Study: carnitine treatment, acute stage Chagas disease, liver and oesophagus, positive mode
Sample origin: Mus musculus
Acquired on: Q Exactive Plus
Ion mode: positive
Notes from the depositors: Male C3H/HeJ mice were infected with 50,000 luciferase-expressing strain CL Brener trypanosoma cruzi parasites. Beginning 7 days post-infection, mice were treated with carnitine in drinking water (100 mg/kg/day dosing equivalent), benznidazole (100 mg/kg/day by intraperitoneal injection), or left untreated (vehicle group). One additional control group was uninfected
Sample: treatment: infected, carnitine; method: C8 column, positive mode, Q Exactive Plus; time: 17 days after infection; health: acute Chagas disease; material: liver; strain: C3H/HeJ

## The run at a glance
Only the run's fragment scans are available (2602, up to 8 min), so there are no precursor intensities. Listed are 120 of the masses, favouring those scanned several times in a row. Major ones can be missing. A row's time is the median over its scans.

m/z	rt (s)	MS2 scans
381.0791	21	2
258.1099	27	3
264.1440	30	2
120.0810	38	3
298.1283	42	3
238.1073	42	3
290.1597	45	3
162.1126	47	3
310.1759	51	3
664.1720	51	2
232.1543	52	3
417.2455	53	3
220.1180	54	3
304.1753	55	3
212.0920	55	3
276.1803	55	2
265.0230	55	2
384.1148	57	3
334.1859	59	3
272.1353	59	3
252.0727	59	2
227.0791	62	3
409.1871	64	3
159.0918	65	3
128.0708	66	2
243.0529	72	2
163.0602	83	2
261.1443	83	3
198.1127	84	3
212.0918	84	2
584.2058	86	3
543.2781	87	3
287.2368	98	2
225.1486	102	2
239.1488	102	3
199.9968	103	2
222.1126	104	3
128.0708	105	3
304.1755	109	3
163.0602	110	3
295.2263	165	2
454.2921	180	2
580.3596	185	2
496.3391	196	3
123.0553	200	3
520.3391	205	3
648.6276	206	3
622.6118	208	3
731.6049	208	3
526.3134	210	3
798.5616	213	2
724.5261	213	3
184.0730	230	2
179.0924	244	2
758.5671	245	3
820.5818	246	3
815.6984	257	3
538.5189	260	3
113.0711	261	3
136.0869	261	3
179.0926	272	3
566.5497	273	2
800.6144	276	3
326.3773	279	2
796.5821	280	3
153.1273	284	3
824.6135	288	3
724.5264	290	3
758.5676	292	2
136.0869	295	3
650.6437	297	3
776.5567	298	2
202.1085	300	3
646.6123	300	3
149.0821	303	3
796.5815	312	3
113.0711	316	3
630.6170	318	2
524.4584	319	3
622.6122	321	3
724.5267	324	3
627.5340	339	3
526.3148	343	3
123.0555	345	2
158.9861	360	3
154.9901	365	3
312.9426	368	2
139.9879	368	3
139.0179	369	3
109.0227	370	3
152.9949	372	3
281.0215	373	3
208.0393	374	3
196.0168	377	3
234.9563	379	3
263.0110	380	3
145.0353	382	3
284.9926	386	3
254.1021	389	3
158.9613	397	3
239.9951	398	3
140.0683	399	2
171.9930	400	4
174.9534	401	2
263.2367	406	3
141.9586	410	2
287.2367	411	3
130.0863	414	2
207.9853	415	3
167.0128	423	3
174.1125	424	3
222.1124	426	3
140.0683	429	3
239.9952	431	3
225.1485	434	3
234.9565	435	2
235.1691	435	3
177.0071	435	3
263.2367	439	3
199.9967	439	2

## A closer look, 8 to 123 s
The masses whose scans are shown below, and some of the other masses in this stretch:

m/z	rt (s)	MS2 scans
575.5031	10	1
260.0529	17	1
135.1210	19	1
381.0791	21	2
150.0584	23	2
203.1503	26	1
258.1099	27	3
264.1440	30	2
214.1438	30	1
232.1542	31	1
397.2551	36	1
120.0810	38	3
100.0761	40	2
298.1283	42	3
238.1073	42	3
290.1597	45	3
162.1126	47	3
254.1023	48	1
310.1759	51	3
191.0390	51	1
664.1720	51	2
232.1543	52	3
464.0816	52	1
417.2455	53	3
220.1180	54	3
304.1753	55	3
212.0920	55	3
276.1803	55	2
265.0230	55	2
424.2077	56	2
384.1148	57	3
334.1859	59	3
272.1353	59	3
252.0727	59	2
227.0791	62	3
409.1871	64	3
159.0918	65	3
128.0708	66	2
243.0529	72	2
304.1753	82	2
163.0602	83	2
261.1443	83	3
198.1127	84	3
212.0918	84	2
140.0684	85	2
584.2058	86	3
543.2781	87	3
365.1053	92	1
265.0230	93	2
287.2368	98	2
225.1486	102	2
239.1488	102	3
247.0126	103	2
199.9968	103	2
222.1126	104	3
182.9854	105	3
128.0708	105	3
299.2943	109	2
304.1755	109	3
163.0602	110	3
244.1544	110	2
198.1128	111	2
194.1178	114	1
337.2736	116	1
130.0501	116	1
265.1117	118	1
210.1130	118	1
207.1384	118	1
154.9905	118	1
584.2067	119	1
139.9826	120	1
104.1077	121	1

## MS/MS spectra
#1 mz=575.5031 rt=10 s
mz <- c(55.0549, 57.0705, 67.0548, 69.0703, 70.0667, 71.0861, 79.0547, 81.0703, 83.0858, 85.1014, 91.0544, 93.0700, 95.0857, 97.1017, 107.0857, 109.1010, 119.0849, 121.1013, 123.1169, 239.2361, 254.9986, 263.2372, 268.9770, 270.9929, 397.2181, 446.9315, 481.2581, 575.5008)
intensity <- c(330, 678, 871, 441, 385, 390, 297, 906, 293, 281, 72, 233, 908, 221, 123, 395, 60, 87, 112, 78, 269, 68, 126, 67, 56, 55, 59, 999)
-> Low-mass fragments fit 123.1169 C9H15+, 121.1013 C9H13+, 119.0849 C9H11+, 109.1010 C8H13+, 107.0857 C8H11+, 97.1017 C7H13+, 95.0857 C7H11+, 93.0700 C7H9+, 91.0544 C7H7+, 85.1014 C6H13+, 83.0858 C6H11+, 81.0703 C6H9+, 79.0547 C6H7+, 71.0861 C5H11+, 69.0703 C5H9+, 67.0548 C5H7+, 57.0705 C4H9+, 55.0549 C4H7+.

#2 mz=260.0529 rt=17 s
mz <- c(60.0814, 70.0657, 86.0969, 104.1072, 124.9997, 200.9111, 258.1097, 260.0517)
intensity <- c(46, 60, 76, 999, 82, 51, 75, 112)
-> Low-mass fragments fit 104.1072 C5H14NO+, 70.0657 C4H8N+. Ranked ion formulas (unconfirmed): C6H15NO8P+, score 0.49.

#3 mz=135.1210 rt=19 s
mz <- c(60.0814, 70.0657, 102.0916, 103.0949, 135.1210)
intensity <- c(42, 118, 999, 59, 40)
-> The ion is C6H16NO2+. What was isolated is the M+1 isotope of that ion. Confidence 0.92.

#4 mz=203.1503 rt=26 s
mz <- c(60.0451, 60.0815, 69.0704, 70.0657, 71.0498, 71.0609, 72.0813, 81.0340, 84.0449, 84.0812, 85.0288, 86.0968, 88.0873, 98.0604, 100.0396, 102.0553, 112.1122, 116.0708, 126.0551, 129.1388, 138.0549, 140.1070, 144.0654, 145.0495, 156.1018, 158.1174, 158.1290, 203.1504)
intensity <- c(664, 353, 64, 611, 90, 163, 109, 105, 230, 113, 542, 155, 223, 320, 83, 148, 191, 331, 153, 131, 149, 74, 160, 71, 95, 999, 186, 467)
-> Ion C8H19N4O2+, likely [M+H]+ of C8H18N4O2; structure open. Confidence 0.71.
Annotated peaks: 60.0451 = C2H6NO+; 60.0815 = C3H10N+; 69.0704 = C5H9+; 70.0657 = C4H8N+; 71.0498 = C4H7O+; 71.0609 = C3H7N2+; 72.0813 = C4H10N+; 81.0340 = C5H5O+; 84.0449 = C4H6NO+; 84.0812 = C5H10N+; 85.0288 = C4H5O2+; 86.0968 = C5H12N+; 88.0873 = C3H10N3+; 98.0604 = C5H8NO+; 100.0396 = C4H6NO2+; 102.0553 = C4H8NO2+; 112.1122 = C7H14N+; 116.0708 = C5H10NO2+; 129.1388 = C7H17N2+; 158.1290 = C7H16N3O+; 203.1504 = C8H19N4O2+ precursor

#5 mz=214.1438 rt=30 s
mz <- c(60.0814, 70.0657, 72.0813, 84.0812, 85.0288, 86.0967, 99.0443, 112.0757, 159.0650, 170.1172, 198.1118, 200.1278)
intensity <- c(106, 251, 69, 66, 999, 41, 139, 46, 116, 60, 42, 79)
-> Tentatively the lipid CAR 4:0 (C11H21NO4, [M+H-H2O]+). Confidence 0.56.
Annotated peaks: 60.0814 = C3H10N+; 70.0657 = C4H8N+; 72.0813 = C4H10N+; 84.0812 = C5H10N+; 85.0288 = C4H5O2+; 86.0967 = C5H12N+; 99.0443 = C5H7O2+; 112.0757 = C6H10NO+; 170.1172 = C9H16NO2+; 198.1118 = C10H16NO3+; 200.1278 = C10H18NO3+

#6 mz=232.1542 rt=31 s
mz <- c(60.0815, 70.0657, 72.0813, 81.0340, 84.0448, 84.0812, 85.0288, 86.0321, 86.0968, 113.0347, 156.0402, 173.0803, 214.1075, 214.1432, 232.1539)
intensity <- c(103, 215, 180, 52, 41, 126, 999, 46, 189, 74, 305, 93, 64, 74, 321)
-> Comes out with scan 5, and the two masses fit one molecule, C11H21NO4, as [M+H-H2O]+ there and [M+H]+ here. Lipid: CAR 4:0 (C11H21NO4, [M+H]+). Branching and the place of the chain on the backbone are not determined.
Annotated peaks: 60.0815 = C3H10N+; 70.0657 = C4H8N+; 72.0813 = C4H10N+; 81.0340 = C5H5O+; 84.0448 = C4H6NO+; 84.0812 = C5H10N+; 85.0288 = C4H5O2+; 86.0968 = C5H12N+; 173.0803 = C8H13O4+; 214.1432 = C11H20NO3+; 232.1539 = C11H22NO4+ precursor

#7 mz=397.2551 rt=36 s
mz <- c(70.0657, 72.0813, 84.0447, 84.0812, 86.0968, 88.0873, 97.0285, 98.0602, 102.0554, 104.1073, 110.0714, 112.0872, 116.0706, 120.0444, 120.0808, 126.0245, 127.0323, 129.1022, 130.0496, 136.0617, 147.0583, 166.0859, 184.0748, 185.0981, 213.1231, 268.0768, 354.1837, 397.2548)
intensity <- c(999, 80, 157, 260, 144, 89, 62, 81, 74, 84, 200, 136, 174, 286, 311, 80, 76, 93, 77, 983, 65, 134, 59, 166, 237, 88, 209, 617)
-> Low-mass fragments fit 130.0496 C5H8NO3+, 120.0808 C8H10N+, 116.0706 C5H10NO2+, 110.0714 C5H8N3+, 104.1073 C5H14NO+, 102.0554 C4H8NO2+, 88.0873 C3H10N3+, 86.0968 C5H12N+, 84.0812 C5H10N+, 84.0447 C4H6NO+, 72.0813 C4H10N+, 70.0657 C4H8N+. Ranked ion formulas (unconfirmed): C18H33N6O4+, score 0.13.

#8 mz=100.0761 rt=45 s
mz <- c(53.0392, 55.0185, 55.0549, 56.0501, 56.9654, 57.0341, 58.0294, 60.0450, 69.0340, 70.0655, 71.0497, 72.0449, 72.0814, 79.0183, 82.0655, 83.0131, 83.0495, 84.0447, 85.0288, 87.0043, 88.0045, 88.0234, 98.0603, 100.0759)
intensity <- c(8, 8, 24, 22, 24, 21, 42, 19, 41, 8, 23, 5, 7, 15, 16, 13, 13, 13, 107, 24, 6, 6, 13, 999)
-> The ion is C5H10NO+. Confidence 0.92.
Annotated peaks: 53.0392 = C4H5+; 55.0185 = C3H3O+; 55.0549 = C4H7+; 56.0501 = C3H6N+; 57.0341 = C3H5O+; 58.0294 = C2H4NO+; 60.0450 = C2H6NO+; 69.0340 = C4H5O+; 70.0655 = C4H8N+; 71.0497 = C4H7O+; 72.0449 = C3H6NO+; 72.0814 = C4H10N+; 82.0655 = C5H8N+; 83.0495 = C5H7O+; 84.0447 = C4H6NO+; 100.0759 = C5H10NO+ precursor

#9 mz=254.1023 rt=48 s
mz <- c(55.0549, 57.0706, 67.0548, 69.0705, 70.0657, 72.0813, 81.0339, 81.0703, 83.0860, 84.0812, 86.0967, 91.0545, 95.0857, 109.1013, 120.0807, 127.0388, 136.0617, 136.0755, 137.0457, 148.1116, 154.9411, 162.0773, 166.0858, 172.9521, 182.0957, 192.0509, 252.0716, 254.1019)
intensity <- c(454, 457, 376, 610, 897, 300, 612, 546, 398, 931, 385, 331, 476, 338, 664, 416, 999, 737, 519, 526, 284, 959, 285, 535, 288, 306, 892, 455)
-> Tentative composition C12H16NO5+. A better scan would help confirm this. Confidence 0.76.
Annotated peaks: 55.0549 = C4H7+; 57.0706 = C4H9+; 67.0548 = C5H7+; 69.0705 = C5H9+; 70.0657 = C4H8N+; 72.0813 = C4H10N+; 81.0339 = C5H5O+; 81.0703 = C6H9+; 83.0860 = C6H11+; 84.0812 = C5H10N+; 86.0967 = C5H12N+; 91.0545 = C7H7+; 95.0857 = C7H11+; 109.1013 = C8H13+; 120.0807 = C8H10N+; 127.0388 = C6H7O3+; 136.0755 = C8H10NO+; 137.0457 = C4H9O5+; 148.1116 = C10H14N+; 162.0773 = C6H12NO4+; 166.0858 = C9H12NO2+; 254.1019 = C12H16NO5+ precursor

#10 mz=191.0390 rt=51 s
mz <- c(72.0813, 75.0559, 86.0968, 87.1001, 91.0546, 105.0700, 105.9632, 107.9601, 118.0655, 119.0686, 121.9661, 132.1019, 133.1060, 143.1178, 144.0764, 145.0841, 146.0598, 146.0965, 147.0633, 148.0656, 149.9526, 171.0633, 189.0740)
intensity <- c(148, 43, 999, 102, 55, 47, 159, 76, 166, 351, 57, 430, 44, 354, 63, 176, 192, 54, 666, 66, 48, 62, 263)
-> Low-mass fragments fit 118.0655 C8H8N+.

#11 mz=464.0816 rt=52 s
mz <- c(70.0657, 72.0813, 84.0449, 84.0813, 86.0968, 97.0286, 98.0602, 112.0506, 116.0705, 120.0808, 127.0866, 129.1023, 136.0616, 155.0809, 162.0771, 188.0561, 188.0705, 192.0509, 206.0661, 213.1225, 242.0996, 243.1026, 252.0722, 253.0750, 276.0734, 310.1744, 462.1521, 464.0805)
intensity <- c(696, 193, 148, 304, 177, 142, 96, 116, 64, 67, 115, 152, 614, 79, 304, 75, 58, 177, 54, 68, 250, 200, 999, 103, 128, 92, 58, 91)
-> Likely N(6)-(1,2-dicarboxyethyl)-AMP, O=C(O)CC(Nc1ncnc2c1ncn2C1OC(COP(=O)(O)O)C(O)C1O)C(=O)O (C14H18N5O11P, [M+H]+). Confidence 0.79.
Annotated peaks: 70.0657 = C4H8N+; 72.0813 = C4H10N+; 84.0449 = C4H6NO+; 84.0813 = C5H10N+; 86.0968 = C5H12N+; 97.0286 = C5H5O2+; 98.0602 = C5H8NO+; 112.0506 = C4H6N3O+; 116.0705 = C5H10NO2+; 120.0808 = C8H10N+; 127.0866 = C6H11N2O+; 129.1023 = C6H13N2O+; 243.1026 = C11H18NO3P+•; 464.0805 = C14H19N5O11P+ precursor
Chance of each structure for C14H18N5O11P [M+H]+: N(6)-(1,2-dicarboxyethyl)-AMP, O=C(O)CC(Nc1ncnc2c1ncn2C1OC(COP(=O)(O)O)C(O)C1O)C(=O)O (0.79); none of these (0.21)

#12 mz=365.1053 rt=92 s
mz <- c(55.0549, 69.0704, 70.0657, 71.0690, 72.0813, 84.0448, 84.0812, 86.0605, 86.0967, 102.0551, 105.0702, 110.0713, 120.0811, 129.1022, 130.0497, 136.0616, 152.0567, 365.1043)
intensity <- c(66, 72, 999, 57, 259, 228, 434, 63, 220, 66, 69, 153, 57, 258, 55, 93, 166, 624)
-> Low-mass fragments fit 130.0497 C5H8NO3+, 120.0811 C8H10N+, 110.0713 C5H8N3+, 105.0702 C8H9+, 102.0551 C4H8NO2+, 86.0967 C5H12N+, 86.0605 C4H8NO+, 84.0812 C5H10N+, 84.0448 C4H6NO+, 72.0813 C4H10N+, 70.0657 C4H8N+, 69.0704 C5H9+, 55.0549 C4H7+.

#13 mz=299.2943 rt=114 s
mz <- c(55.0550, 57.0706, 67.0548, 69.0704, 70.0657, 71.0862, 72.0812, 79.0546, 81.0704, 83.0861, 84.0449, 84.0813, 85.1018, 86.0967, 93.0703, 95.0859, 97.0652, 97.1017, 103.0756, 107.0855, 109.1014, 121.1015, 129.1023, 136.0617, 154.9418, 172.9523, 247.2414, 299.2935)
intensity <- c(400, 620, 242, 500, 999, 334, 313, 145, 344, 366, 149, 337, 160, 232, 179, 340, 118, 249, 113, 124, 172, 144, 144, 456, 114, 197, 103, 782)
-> Low-mass fragments fit 103.0756 C5H11O2+, 97.1017 C7H13+, 97.0652 C6H9O+, 95.0859 C7H11+, 93.0703 C7H9+, 86.0967 C5H12N+, 85.1018 C6H13+, 84.0813 C5H10N+, 84.0449 C4H6NO+, 83.0861 C6H11+, 81.0704 C6H9+, 79.0546 C6H7+, 72.0812 C4H10N+, 71.0862 C5H11+, 70.0657 C4H8N+, 69.0704 C5H9+, 67.0548 C5H7+, 57.0706 C4H9+, 55.0550 C4H7+.

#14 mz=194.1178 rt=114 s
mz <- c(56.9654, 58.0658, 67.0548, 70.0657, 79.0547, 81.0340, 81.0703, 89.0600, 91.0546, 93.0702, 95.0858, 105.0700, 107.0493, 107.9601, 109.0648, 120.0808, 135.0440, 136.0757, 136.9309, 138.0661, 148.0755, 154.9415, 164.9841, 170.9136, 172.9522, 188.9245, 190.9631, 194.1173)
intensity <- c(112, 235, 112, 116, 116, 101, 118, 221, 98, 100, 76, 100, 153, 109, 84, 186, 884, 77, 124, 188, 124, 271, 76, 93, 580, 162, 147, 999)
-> Ion C11H16NO2+, likely [M+H]+ of C11H15NO2; structure open. Confidence 0.79.
Annotated peaks: 58.0658 = C3H8N+; 67.0548 = C5H7+; 70.0657 = C4H8N+; 79.0547 = C6H7+; 81.0340 = C5H5O+; 81.0703 = C6H9+; 91.0546 = C7H7+; 93.0702 = C7H9+; 95.0858 = C7H11+; 105.0700 = C8H9+; 107.0493 = C7H7O+; 109.0648 = C7H9O+; 120.0808 = C8H10N+; 135.0440 = C8H7O2+; 136.0757 = C8H10NO+; 148.0755 = C9H10NO+; 194.1173 = C11H16NO2+ precursor

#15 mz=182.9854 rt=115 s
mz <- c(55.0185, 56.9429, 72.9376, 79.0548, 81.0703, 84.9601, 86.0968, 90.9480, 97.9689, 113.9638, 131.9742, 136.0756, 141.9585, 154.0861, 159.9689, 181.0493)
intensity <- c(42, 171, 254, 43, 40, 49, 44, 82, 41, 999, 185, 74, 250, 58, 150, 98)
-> Likely iron adduct ion: FeC5H7N2O2+. Confidence 0.76.

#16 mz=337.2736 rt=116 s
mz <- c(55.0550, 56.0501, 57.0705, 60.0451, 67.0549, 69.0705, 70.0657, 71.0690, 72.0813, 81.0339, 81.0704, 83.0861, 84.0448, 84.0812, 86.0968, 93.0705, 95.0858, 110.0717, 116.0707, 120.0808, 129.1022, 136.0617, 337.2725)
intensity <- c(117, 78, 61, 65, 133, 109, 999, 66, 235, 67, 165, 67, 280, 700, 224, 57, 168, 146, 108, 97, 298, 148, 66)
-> Low-mass fragments fit 120.0808 C8H10N+, 116.0707 C5H10NO2+, 95.0858 C7H11+, 93.0705 C7H9+, 86.0968 C5H12N+, 84.0812 C5H10N+, 84.0448 C4H6NO+, 83.0861 C6H11+, 81.0704 C6H9+, 81.0339 C5H5O+, 72.0813 C4H10N+, 70.0657 C4H8N+, 69.0705 C5H9+, 67.0549 C5H7+, 60.0451 C2H6NO+, 57.0705 C4H9+, 56.0501 C3H6N+, 55.0550 C4H7+.

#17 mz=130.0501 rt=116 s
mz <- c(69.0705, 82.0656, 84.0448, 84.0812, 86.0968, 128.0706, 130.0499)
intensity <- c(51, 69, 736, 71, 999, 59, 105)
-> The ion is C5H8NO3+. Much of the strong signal is not assigned to this ion.

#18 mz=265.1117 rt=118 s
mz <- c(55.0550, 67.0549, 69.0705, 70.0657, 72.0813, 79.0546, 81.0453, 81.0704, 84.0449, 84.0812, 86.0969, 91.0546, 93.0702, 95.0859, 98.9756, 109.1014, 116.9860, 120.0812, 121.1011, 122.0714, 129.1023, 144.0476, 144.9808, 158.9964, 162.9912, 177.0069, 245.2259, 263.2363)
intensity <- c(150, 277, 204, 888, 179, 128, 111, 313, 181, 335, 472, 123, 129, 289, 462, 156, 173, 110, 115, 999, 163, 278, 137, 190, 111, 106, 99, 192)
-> Low-mass fragments fit 122.0714 C6H8N3+, 121.1011 C9H13+, 120.0812 C8H10N+, 109.1014 C8H13+, 95.0859 C7H11+, 93.0702 C7H9+, 91.0546 C7H7+, 86.0969 C5H12N+, 84.0812 C5H10N+, 84.0449 C4H6NO+, 81.0704 C6H9+, 81.0453 C4H5N2+, 79.0546 C6H7+, 72.0813 C4H10N+, 70.0657 C4H8N+, 69.0705 C5H9+, 67.0549 C5H7+, 55.0550 C4H7+. Ranked ion formulas (unconfirmed): C12H17N4OS+, score 0.50.

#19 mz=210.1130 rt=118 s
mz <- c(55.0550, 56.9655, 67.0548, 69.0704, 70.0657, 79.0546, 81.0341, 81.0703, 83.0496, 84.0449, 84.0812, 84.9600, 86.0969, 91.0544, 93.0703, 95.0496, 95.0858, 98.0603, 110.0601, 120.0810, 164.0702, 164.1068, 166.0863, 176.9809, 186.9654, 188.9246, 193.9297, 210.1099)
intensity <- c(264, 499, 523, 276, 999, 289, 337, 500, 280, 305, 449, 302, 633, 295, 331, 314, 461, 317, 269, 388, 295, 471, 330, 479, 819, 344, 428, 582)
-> Precursor loses C5H7NO3 to 81.0703. Low-mass fragments fit 120.0810 C8H10N+, 98.0603 C5H8NO+, 95.0858 C7H11+, 95.0496 C6H7O+, 93.0703 C7H9+, 91.0544 C7H7+, 86.0969 C5H12N+, 84.0812 C5H10N+, 84.0449 C4H6NO+, 83.0496 C5H7O+, 81.0703 C6H9+, 81.0341 C5H5O+, 79.0546 C6H7+, 70.0657 C4H8N+, 69.0704 C5H9+, 67.0548 C5H7+, 55.0550 C4H7+.

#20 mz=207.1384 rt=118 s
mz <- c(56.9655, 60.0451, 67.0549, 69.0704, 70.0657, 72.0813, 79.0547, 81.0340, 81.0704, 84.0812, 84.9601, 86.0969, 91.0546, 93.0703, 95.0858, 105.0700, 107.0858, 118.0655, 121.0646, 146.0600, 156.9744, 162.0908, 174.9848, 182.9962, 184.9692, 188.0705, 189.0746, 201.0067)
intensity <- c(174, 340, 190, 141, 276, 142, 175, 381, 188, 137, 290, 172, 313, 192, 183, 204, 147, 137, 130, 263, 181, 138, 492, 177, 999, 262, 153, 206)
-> Low-mass fragments fit 107.0858 C8H11+, 105.0700 C8H9+, 95.0858 C7H11+, 93.0703 C7H9+, 91.0546 C7H7+, 86.0969 C5H12N+, 84.0812 C5H10N+, 81.0704 C6H9+, 81.0340 C5H5O+, 79.0547 C6H7+, 72.0813 C4H10N+, 70.0657 C4H8N+, 69.0704 C5H9+, 67.0549 C5H7+.

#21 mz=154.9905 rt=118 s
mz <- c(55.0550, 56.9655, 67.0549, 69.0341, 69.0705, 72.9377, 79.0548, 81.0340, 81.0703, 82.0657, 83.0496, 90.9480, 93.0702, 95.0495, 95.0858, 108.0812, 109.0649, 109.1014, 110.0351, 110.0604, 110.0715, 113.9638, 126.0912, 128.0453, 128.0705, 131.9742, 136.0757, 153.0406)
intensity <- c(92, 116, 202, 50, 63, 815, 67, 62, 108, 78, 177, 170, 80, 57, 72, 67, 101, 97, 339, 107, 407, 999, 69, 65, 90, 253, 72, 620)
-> Likely iron adduct ion: FeC4H7N2O+. Confidence 0.94.

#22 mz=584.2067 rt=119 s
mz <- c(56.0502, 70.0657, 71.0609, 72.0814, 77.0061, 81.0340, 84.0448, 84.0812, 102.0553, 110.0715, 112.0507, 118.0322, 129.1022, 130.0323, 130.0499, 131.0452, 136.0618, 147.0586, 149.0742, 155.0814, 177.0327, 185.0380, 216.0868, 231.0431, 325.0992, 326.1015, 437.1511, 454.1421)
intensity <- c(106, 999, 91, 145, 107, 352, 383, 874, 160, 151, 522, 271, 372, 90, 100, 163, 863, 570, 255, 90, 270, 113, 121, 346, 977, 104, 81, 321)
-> Tentative composition C21H38N5O10S2+. Confidence 0.59.
Annotated peaks: 56.0502 = C3H6N+; 70.0657 = C4H8N+; 71.0609 = C3H7N2+; 72.0814 = C4H10N+; 77.0061 = C2H5OS+; 81.0340 = C5H5O+; 84.0448 = C4H6NO+; 84.0812 = C5H10N+; 102.0553 = C4H8NO2+; 110.0715 = C5H8N3+; 112.0507 = C4H6N3O+; 118.0322 = C4H8NOS+; 129.1022 = C6H13N2O+; 130.0323 = C5H8NOS+; 130.0499 = C5H8NO3+; 131.0452 = C4H7N2O3+; 136.0618 = C5H6N5+; 147.0586 = C5H11N2OS+; 149.0742 = C5H13N2OS+; 155.0814 = C7H11N2O2+; 177.0327 = C5H9N2O3S+
Chance of each structure for C21H37N5O10S2 [M+H]+: CC(C)(CO)C(O)C(=O)NCCC(=O)NCCSSCC(NC(=O)CCC(N)C(=O)O)C(=O)NCC(=O)O (in silico) (0.16); none of these (0.84)

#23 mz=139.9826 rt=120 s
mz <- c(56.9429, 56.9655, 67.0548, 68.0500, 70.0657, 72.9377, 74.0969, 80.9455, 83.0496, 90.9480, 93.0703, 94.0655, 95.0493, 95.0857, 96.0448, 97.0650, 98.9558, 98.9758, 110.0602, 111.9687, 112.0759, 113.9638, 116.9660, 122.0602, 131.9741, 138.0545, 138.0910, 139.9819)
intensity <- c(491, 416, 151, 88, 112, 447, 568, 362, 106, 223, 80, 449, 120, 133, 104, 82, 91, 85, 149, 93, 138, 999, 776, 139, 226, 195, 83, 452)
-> Likely inorganic or metal-containing ion. Confidence 0.80.

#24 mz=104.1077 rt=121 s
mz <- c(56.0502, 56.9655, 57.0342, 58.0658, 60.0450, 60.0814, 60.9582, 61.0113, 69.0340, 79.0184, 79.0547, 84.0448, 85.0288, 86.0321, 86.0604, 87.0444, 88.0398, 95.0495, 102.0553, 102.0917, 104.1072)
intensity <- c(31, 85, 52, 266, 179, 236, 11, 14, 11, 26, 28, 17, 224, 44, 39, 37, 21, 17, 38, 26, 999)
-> Tentative composition C5H14NO+. Confidence 0.83.
Annotated peaks: 56.0502 = C3H6N+; 57.0342 = C3H5O+; 58.0658 = C3H8N+; 60.0450 = C2H6NO+; 60.0814 = C3H10N+; 104.1072 = C5H14NO+ precursor

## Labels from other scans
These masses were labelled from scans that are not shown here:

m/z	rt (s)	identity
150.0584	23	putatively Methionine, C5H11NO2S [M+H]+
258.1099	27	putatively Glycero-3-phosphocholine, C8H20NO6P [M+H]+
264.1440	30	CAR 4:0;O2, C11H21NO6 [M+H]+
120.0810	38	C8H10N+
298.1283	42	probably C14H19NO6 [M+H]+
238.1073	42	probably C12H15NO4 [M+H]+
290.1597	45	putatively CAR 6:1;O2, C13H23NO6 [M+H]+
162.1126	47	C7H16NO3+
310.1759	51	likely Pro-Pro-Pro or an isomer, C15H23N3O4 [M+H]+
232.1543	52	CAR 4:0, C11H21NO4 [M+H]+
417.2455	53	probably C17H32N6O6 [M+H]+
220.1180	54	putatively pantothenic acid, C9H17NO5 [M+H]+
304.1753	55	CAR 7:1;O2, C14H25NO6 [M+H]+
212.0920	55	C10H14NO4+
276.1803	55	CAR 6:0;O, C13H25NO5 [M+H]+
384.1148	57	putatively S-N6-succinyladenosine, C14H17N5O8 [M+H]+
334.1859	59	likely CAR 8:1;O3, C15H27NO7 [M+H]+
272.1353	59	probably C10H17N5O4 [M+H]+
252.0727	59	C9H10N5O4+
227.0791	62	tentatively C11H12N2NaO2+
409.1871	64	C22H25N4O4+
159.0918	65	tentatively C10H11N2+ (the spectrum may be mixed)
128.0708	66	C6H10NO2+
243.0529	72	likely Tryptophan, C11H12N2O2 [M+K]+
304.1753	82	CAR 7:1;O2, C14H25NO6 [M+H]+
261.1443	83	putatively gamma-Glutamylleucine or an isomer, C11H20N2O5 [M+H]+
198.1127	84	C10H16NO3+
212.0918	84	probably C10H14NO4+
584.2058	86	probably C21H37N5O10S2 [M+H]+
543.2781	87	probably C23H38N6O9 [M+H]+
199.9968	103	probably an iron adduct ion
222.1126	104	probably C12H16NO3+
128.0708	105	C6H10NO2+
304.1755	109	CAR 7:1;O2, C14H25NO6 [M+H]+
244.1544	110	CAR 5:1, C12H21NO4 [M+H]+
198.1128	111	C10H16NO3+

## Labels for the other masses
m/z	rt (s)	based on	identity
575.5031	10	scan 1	unknown
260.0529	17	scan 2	unknown
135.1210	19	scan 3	perhaps an isotope peak of C6H16NO2+
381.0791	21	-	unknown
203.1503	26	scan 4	probably C8H18N4O2 [M+H]+
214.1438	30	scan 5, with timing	probably [M+H-H2O]+ of the molecule that gives 232.1542 (CAR 4:0)
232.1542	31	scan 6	CAR 4:0, C11H21NO4 [M+H]+
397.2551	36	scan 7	unknown
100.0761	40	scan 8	C5H10NO+
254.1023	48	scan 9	tentatively C12H16NO5+
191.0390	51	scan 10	unknown
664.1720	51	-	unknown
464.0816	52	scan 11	likely N(6)-(1,2-dicarboxyethyl)-AMP, C14H18N5O11P [M+H]+
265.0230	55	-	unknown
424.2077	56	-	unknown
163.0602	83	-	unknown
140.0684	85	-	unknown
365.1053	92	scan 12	unknown
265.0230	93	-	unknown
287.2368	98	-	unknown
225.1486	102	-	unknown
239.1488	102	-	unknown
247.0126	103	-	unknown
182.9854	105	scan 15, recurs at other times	probably an iron adduct ion (perhaps background, or a peak's tail)
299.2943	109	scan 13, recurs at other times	unknown (perhaps background, or a peak's tail)
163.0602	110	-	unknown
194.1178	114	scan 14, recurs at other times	probably C11H15NO2 [M+H]+ (perhaps background, or a peak's tail)
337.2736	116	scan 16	unknown
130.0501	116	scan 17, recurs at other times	probably C5H8NO3+ (the spectrum may be mixed) (perhaps background, or a peak's tail)
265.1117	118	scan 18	unknown
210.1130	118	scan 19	unknown
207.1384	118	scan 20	unknown
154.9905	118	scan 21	probably an iron adduct ion
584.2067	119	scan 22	tentatively C21H38N5O10S2+
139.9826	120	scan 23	probably an inorganic or metal-containing ion
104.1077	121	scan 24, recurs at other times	tentatively C5H14NO+ (perhaps background, or a peak's tail)

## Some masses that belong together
- At 31 s, 2 masses probably come from one molecule, CAR 4:0 (C11H21NO4): 232.1542 [M+H]+ and 214.1438 [M+H-H2O]+.